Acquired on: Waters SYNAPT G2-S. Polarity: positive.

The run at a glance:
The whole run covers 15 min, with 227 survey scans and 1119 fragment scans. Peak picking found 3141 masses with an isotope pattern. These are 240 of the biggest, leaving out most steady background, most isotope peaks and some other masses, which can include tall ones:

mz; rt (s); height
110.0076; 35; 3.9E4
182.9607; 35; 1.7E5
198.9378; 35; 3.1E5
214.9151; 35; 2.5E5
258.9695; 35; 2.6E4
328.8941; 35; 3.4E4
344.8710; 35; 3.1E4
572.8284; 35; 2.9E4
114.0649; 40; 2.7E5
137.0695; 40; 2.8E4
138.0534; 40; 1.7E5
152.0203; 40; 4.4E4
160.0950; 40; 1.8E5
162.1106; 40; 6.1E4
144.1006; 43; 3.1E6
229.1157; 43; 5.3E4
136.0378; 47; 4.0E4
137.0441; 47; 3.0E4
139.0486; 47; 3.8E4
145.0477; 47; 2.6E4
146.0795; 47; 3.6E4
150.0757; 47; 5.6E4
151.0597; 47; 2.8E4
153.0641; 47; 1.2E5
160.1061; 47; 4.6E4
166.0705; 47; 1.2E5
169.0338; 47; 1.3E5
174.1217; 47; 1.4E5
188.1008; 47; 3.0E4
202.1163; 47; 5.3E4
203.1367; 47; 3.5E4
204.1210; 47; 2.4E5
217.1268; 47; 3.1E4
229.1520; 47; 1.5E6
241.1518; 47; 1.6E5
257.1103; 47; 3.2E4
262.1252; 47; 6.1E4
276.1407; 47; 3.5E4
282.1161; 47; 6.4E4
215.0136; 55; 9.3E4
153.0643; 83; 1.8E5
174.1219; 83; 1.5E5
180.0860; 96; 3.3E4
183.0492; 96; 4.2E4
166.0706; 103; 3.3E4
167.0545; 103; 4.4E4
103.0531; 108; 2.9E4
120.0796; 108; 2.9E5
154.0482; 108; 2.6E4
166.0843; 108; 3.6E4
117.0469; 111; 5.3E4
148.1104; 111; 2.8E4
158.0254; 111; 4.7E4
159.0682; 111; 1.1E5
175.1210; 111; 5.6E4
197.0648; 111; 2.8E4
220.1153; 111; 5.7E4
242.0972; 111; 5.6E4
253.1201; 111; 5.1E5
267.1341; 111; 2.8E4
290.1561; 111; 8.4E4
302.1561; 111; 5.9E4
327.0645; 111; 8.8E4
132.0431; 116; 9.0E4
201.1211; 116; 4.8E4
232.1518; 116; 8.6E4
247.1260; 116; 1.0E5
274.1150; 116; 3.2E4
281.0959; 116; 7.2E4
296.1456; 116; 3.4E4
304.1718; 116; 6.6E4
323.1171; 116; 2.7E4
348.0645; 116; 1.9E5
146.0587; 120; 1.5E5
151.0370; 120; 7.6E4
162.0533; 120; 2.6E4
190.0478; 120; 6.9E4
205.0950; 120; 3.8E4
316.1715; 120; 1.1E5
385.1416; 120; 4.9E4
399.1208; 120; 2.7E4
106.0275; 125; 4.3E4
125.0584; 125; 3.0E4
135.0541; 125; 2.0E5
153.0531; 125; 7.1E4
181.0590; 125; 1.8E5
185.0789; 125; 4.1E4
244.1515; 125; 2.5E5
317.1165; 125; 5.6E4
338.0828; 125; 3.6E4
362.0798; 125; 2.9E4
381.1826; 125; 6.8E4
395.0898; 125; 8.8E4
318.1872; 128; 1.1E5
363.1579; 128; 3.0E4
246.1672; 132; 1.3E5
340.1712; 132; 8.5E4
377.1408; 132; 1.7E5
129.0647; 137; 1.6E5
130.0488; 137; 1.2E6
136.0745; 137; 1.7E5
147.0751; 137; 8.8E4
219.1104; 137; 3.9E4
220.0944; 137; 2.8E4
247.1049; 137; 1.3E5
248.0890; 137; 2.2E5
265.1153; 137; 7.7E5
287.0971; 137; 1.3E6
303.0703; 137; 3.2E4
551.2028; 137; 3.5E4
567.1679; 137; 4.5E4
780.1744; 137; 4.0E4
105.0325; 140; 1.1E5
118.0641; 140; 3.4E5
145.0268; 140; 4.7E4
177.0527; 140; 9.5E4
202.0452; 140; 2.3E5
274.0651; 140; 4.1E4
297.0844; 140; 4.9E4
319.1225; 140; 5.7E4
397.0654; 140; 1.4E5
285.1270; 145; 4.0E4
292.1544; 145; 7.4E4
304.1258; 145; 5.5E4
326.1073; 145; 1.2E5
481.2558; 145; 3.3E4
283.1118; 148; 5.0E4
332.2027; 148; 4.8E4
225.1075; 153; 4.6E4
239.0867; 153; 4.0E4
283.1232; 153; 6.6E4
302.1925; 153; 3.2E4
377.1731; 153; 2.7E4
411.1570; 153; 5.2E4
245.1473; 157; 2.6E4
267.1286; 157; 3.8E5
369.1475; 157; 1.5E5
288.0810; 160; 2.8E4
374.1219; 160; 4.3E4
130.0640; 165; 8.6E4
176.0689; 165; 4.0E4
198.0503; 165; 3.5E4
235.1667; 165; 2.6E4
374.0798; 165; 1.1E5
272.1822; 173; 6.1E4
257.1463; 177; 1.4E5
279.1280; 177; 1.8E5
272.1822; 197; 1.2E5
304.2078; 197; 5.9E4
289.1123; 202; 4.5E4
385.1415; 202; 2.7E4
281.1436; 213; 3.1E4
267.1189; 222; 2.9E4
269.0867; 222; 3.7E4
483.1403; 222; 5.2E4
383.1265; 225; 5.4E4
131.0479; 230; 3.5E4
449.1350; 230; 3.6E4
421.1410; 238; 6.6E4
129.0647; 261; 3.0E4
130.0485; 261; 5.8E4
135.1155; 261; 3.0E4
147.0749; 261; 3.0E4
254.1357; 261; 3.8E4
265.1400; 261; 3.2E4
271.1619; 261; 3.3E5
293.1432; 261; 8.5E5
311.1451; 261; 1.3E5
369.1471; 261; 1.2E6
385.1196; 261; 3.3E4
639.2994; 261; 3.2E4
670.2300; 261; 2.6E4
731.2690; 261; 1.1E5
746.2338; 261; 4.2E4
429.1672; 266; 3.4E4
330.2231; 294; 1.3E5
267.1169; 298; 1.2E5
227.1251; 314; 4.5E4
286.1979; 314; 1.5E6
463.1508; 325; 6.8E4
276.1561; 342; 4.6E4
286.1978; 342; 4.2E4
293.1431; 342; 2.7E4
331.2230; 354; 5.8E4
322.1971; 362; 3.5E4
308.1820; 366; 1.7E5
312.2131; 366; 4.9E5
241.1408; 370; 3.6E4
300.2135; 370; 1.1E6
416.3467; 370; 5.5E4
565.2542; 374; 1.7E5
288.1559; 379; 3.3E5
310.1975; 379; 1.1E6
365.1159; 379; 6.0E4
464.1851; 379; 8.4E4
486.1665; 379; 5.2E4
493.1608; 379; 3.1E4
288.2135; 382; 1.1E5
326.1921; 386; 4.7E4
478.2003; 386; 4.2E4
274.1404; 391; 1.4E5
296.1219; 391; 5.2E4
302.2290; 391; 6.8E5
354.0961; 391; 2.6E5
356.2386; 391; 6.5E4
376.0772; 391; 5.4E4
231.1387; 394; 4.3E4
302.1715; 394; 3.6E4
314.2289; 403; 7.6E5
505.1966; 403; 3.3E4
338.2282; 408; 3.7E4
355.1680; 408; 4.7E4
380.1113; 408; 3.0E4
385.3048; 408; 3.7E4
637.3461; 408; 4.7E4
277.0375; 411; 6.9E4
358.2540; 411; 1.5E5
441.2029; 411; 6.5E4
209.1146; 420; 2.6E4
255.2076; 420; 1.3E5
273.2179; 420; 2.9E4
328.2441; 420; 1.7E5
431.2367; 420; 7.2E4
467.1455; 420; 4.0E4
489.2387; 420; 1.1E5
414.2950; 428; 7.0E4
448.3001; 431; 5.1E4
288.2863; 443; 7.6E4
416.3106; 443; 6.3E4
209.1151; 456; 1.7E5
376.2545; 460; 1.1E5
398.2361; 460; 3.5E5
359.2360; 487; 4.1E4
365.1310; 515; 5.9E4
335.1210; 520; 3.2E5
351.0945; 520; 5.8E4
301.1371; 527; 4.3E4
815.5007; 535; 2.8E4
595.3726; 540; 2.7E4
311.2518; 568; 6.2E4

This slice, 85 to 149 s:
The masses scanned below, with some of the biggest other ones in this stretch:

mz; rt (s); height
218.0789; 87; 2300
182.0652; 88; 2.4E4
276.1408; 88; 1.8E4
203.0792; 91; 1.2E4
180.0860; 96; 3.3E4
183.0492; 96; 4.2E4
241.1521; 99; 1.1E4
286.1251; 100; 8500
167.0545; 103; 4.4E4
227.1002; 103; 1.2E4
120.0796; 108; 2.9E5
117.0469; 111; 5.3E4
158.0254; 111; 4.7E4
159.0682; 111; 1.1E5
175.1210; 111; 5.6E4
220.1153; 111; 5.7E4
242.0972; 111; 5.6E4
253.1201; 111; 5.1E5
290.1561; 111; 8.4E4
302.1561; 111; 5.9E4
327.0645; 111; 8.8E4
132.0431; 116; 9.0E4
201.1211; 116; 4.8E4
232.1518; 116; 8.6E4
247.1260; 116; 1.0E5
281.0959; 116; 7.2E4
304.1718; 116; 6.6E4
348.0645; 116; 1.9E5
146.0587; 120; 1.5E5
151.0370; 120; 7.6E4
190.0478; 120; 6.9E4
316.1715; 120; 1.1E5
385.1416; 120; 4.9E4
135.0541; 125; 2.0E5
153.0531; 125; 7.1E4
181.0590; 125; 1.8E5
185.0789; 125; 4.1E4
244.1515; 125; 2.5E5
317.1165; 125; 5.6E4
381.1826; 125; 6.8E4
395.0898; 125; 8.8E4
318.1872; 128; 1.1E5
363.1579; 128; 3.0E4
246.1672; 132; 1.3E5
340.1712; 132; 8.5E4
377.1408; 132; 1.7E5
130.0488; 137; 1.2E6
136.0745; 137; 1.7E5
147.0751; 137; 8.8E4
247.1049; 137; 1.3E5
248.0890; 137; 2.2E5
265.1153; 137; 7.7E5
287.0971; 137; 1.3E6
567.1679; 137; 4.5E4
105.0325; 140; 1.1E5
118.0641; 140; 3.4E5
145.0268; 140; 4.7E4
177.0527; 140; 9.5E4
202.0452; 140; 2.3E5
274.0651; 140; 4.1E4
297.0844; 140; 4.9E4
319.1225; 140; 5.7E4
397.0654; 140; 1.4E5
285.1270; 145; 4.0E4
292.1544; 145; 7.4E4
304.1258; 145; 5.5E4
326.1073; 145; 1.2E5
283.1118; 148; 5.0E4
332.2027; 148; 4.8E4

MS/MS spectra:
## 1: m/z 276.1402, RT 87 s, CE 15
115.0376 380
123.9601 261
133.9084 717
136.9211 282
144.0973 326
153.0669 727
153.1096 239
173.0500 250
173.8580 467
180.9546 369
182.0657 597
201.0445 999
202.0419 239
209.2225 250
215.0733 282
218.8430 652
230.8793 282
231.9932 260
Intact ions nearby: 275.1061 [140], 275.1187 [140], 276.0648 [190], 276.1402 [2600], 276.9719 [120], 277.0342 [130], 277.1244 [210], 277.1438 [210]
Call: Losses from the precursor: C5H8O4 to 144.0973.

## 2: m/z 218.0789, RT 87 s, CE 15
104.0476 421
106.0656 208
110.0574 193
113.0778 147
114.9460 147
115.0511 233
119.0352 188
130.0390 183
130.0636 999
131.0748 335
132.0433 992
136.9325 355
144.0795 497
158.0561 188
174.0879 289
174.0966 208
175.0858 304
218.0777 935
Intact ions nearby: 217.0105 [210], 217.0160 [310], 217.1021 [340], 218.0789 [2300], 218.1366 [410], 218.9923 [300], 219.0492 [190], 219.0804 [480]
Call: Ion formula probably C10H13NNaO3+.
Assigned peaks:
- 104.0476 = C5H7NNa+
- 106.0656 = C7H8N+
- 110.0574 = C4H9NNaO+
- 130.0636 = C7H9NNa+
- 144.0795 = C8H11NNa+
- 174.0879 = C9H13NNaO+
- 218.0777 = C10H13NNaO3+ precursor

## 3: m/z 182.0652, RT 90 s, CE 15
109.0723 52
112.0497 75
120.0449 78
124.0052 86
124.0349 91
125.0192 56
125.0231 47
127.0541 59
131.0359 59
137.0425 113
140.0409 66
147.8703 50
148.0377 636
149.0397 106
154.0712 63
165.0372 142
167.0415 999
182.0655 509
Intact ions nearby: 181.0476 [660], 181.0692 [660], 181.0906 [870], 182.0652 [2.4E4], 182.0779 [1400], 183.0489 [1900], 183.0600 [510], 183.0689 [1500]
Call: By mass alone: 112.0497 C4H6N3O+.

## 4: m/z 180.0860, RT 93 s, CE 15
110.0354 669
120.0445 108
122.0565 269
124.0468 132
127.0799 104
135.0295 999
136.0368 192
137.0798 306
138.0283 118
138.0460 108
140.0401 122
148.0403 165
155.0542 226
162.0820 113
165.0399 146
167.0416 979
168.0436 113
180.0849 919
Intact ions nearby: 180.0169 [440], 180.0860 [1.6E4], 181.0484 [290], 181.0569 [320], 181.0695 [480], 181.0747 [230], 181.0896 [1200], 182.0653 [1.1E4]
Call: Losses from the precursor: HNCO to 137.0798, C2H7N to 135.0295.

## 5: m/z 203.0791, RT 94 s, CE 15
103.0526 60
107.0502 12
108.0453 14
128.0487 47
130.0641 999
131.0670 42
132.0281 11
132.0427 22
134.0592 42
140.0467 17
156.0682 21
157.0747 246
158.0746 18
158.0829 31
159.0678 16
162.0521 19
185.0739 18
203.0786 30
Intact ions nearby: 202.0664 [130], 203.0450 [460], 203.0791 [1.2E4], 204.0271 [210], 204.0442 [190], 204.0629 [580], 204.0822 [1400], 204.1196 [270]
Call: Ion C11H11N2O2+, likely [M+H]+ of C11H10N2O2; structure open.
Candidates for C11H10N2O2 [M+H]+, with the chance of each:
- Imino-tryptophan, N=C(Cc1c[nH]c2ccccc12)C(=O)O 0.09
- 2-(1H-1,4-benzodiazepin-3-yl)acetic acid, O=C(O)CC1=CNc2ccccc2C=N1 0.03
- none of these 0.88
Assigned peaks:
- 128.0487 = C9H6N+
- 130.0641 = C9H8N+
- 134.0592 = C8H8NO+

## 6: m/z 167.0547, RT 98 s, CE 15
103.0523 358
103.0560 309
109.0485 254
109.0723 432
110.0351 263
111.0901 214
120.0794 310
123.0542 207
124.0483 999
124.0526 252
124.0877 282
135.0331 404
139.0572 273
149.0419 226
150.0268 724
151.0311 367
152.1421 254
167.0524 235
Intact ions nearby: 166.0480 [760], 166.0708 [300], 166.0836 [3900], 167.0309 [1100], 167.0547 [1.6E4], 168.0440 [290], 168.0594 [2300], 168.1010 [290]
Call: Ion formula C6H7N4O2+; adduct and structure open. A better scan would help confirm this. Much of the strong signal is not assigned to this ion.

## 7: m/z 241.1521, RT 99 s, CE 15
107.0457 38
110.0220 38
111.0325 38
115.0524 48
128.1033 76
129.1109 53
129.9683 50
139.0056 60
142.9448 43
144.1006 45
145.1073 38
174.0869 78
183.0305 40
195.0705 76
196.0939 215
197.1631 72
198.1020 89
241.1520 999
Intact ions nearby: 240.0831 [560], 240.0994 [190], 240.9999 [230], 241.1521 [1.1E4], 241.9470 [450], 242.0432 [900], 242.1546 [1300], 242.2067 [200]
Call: Losses from the precursor: CO2 to 197.1631, C2H7N to 196.0939.

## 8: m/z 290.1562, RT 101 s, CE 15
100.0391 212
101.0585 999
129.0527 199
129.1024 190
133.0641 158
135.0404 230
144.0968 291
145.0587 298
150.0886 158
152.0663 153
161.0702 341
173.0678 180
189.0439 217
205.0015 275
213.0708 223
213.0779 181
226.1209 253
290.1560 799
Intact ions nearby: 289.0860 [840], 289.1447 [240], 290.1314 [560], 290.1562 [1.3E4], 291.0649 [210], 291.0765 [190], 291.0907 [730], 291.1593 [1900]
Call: Losses from the precursor: C6H10O4 to 144.0968.

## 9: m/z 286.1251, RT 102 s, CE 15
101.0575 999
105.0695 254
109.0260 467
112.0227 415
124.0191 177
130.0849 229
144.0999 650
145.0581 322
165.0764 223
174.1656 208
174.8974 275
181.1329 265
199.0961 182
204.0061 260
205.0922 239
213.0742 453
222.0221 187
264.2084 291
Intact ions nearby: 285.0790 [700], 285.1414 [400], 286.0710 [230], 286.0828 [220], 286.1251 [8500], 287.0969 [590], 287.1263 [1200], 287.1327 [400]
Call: Unknown.

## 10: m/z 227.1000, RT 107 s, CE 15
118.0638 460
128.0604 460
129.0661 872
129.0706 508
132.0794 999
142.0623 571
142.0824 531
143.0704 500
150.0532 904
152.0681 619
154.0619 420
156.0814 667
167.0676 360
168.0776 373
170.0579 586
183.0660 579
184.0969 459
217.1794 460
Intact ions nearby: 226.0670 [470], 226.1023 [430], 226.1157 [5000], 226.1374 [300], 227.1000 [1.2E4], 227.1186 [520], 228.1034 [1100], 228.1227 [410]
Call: Losses from the precursor: C2H5NO2 to 152.0681.

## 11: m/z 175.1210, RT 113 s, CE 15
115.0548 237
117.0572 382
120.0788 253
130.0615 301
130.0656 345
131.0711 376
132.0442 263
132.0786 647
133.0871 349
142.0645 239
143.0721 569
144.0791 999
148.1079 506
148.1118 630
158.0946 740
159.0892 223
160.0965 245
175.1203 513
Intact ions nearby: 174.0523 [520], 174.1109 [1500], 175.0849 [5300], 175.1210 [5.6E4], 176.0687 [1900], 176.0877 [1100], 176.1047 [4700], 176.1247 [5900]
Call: Losses from the precursor: NH3 to 158.0946, CH5N to 144.0791.

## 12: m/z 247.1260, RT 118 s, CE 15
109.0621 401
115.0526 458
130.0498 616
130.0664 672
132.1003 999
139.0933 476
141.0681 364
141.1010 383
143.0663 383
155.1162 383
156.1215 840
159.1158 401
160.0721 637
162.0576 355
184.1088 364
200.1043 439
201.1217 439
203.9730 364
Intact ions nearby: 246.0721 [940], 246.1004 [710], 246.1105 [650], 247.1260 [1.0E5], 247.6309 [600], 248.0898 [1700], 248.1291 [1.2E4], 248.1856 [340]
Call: Losses from the precursor: CH2O2 to 201.1217. By mass alone: 130.0664 C9H8N+. Often a marker: 130.0664 (indole methylene); isomers are possible.

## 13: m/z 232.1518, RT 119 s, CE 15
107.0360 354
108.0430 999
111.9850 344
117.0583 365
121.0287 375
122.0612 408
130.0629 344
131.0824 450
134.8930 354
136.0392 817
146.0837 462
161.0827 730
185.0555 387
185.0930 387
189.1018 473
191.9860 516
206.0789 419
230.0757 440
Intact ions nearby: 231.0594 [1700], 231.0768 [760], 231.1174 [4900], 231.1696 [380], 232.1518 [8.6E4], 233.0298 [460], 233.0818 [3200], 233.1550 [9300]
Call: Not annotated.

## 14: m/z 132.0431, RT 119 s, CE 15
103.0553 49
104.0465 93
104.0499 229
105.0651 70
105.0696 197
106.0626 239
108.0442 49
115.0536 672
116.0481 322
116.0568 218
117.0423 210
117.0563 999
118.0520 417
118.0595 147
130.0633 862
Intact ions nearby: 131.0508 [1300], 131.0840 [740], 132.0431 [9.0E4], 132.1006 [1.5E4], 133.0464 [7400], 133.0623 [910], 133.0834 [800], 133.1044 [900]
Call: Ion formula probably C8H6NO+. A better scan would help confirm this. Much of the strong signal is not assigned to this ion.

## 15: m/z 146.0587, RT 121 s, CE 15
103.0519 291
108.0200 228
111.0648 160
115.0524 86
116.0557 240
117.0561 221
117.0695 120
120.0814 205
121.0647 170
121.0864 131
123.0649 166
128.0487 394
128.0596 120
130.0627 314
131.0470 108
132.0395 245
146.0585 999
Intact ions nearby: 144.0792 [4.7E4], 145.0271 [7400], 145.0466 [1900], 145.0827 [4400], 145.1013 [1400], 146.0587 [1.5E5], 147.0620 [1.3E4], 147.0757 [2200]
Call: Losses from the precursor: H2O to 128.0487, HNCO to 103.0519.

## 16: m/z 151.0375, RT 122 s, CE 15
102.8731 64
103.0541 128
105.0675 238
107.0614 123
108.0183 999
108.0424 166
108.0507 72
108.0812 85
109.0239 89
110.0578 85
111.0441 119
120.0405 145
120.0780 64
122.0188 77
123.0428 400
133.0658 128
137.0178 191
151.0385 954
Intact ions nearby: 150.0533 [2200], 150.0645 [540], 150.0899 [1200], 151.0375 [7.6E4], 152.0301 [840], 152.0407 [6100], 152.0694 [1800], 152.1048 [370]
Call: Ion formula C8H7O3+; adduct and structure open. A better scan would help confirm this. Much of the strong signal is not assigned to this ion.

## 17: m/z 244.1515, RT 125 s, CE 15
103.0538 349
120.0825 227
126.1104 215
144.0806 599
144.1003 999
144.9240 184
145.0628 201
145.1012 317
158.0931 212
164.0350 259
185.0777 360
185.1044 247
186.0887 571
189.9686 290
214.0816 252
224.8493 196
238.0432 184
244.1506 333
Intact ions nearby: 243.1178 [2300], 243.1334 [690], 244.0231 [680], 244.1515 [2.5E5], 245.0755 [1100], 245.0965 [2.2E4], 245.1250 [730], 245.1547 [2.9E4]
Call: Losses from the precursor: C3H9N to 185.0777.

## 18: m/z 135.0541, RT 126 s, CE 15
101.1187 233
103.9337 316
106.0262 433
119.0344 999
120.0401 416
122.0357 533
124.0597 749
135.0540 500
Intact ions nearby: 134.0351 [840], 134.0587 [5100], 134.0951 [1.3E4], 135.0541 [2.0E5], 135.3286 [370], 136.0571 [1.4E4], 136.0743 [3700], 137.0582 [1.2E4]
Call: Ion formula C7H7N2O+; adduct and structure open. A better scan would help confirm this. Much of the strong signal is not assigned to this ion.

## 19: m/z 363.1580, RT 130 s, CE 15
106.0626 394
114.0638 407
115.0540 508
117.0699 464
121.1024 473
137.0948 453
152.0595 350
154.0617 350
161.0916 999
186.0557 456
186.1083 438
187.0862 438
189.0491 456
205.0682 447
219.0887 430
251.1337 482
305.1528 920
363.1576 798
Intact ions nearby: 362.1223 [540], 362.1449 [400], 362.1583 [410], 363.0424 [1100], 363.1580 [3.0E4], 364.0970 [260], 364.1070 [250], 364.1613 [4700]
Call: By mass alone: 161.0916 C6H13N2O3+, 121.1024 C9H13+, 117.0699 C9H9+.

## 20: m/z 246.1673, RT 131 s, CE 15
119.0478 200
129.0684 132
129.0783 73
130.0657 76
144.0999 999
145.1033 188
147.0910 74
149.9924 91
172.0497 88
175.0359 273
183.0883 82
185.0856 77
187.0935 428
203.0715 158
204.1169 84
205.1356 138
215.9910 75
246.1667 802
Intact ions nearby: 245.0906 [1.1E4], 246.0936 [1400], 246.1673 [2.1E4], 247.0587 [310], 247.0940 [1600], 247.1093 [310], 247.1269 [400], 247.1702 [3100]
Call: Losses from the precursor: C3H9N to 187.0935.

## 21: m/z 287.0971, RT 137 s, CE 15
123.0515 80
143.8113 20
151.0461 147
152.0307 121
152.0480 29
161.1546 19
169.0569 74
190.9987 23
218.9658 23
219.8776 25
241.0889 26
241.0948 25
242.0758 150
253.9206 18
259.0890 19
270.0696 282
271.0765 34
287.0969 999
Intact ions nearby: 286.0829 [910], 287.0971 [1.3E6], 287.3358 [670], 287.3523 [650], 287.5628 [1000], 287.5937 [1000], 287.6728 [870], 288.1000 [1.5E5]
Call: Tentative formulas, best first: C8H16N4NaO6+ 0.46. Losses from the precursor: NH3 to 270.0696, CH3NO to 242.0758.

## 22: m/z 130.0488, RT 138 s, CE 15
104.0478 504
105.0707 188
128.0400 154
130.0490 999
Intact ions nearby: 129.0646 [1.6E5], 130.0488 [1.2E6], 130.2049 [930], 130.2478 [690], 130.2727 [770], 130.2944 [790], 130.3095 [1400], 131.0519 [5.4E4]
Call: Ion formula probably C5H8NO3+.

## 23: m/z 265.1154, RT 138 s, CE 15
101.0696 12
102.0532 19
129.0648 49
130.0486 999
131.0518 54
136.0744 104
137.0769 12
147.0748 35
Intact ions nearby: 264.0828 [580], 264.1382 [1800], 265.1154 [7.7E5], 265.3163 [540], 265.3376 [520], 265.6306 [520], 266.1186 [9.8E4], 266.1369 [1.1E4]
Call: [M+H]+ of C13H16N2O4: Phenylacetylglutamine, NC(=O)CCC(NC(=O)Cc1ccccc1)C(=O)O. Likely class: Carboxylic acids and derivatives.
Candidates for C13H16N2O4 [M+H]+, with the chance of each:
- Phenylacetylglutamine, NC(=O)CCC(NC(=O)Cc1ccccc1)C(=O)O 0.94
- none of these 0.06
Assigned peaks:
- 129.0648 = C5H9N2O2+
- 130.0486 = C5H8NO3+ from *C(CCC(N)=O)C(=O)O

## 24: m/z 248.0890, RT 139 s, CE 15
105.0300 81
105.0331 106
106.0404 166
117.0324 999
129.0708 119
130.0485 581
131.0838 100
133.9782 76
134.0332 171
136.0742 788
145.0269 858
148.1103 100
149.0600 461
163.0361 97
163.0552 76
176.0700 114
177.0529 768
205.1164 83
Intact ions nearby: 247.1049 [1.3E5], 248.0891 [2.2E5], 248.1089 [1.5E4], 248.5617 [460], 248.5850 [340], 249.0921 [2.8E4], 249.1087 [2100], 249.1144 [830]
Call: Ion formula probably C11H15NNaO4+. Another ion of the same compound would help confirm this.
Assigned peaks:
- 105.0300 = C5H6NaO+
- 105.0331 = C7H5O+
- 129.0708 = C10H9+
- 130.0485 = C3H9NNaO3+
- 136.0742 = C6H11NNaO+
- 145.0269 = C7H6NaO2+
- 148.1103 = C8H15NNa+
- 149.0600 = C9H9O2+
- 163.0361 = C7H8NaO3+
- 176.0700 = C10H10NO2+
- 177.0529 = C8H10NaO3+

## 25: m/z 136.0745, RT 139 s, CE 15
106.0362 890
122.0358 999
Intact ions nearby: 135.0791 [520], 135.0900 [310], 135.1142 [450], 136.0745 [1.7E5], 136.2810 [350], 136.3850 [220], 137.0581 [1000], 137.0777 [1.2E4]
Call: Elutes with scan 23, whose fragments include this mass, so it may be a piece broken off in the ion source. Going by this scan only: Ion formula probably C8H10NO+. May be an in-source fragment. Much of the strong signal is not assigned to this ion.

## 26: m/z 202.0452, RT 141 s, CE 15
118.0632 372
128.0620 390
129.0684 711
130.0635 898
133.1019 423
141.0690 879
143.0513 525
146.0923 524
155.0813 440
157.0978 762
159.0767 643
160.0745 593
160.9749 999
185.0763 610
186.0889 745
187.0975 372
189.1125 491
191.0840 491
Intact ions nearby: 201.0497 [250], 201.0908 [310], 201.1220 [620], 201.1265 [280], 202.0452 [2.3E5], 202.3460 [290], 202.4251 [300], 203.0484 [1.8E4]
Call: No confident match or formula.

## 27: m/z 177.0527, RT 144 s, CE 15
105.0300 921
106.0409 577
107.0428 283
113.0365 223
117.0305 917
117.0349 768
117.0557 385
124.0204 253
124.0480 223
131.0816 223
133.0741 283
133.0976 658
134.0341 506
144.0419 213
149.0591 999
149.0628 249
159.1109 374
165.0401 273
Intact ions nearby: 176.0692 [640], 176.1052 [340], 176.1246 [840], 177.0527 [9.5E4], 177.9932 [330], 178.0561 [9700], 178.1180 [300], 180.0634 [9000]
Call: Comes out with scan 24, whose fragments include this mass, so it may be a piece formed before the scan. Without that clue: Losses from the precursor: CO to 149.0591, CH2O2 + H2O to 113.0365.

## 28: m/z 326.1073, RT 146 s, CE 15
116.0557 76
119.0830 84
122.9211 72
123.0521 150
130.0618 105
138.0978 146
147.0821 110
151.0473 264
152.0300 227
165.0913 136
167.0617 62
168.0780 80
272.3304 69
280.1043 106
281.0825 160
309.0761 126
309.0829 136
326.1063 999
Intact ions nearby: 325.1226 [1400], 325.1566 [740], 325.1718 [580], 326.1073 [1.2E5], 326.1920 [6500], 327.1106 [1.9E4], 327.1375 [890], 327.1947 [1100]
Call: Losses from the precursor: NH3 to 309.0829, CH2O2 to 280.1043.

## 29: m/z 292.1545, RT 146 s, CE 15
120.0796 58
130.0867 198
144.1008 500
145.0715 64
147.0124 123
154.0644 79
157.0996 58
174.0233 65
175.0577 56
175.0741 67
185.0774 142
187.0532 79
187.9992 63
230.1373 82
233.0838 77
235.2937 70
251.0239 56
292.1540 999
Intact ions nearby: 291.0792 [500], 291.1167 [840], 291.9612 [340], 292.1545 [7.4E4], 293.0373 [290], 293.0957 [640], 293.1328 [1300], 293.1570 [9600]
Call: Tentative formulas, best first: C16H22NO4+ 0.64. Assuming C16H22NO4+: peaks explained: 175.0741 C11H11O2+, 154.0644 C11H8N+, 144.1008 C7H14NO2+, 130.0867 C6H12NO2+, 120.0796 C8H10N+.

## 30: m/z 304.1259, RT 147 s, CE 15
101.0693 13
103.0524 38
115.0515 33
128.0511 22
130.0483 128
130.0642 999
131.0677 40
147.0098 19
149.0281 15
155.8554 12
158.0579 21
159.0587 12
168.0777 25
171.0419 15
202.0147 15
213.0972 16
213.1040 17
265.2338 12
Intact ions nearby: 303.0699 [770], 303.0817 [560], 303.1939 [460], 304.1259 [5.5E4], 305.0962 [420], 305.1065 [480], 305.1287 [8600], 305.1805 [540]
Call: Tentatively indol-3-ylacetylglutamine, NC(=O)CCC(NC(=O)Cc1c[nH]c2ccccc12)C(=O)O (C15H17N3O4, [M+H]+).
Candidates for C15H17N3O4 [M+H]+, with the chance of each:
- indol-3-ylacetylglutamine, NC(=O)CCC(NC(=O)Cc1c[nH]c2ccccc12)C(=O)O 0.69
- none of these 0.31
Assigned peaks:
- 130.0642 = C9H8N+

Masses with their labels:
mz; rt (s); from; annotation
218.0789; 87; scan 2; tentatively C10H13NNaO3+
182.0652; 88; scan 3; unknown
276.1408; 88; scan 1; unknown
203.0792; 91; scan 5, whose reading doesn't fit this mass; unknown
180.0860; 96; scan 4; unknown
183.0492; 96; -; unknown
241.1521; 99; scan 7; unknown
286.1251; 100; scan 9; unknown
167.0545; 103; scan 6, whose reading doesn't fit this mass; unknown
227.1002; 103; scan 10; unknown
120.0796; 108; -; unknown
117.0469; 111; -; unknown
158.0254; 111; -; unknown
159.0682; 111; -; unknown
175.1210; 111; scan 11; unknown
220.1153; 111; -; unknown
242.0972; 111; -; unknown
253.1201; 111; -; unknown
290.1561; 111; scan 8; unknown
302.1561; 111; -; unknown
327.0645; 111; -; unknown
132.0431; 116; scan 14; tentatively C8H6NO+ (the spectrum may be mixed)
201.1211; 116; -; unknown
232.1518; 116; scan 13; unknown
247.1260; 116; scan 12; unknown
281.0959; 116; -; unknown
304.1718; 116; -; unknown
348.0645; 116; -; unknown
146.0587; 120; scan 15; unknown
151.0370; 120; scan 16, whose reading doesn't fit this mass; unknown
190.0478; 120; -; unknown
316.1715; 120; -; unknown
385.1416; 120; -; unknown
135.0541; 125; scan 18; probably C7H7N2O+ (the spectrum may be mixed)
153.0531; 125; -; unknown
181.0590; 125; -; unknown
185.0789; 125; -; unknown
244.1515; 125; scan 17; unknown
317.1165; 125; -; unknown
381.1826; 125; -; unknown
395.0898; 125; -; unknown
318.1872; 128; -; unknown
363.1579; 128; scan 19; unknown
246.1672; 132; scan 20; unknown
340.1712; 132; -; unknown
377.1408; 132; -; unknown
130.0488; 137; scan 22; tentatively C5H8NO3+
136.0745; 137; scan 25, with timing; C8H10NO+, probably an in-source fragment of the molecule that gives 248.0890 (tentatively C11H15NNaO4+)
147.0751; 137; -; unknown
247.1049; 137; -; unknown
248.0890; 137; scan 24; tentatively C11H15NNaO4+
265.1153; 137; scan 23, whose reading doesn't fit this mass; unknown
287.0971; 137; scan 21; unknown
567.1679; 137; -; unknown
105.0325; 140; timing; probably an in-source fragment of the molecule that gives 248.0890 (tentatively C11H15NNaO4+)
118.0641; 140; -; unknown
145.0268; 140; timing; probably an in-source fragment of the molecule that gives 248.0890 (tentatively C11H15NNaO4+)
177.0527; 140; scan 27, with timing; probably an in-source fragment of the molecule that gives 248.0890 (tentatively C11H15NNaO4+)
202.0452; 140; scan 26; unknown
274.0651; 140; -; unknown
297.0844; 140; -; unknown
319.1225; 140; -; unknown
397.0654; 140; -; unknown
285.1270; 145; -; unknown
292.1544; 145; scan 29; unknown
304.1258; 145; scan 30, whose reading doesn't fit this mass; unknown
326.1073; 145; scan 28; unknown
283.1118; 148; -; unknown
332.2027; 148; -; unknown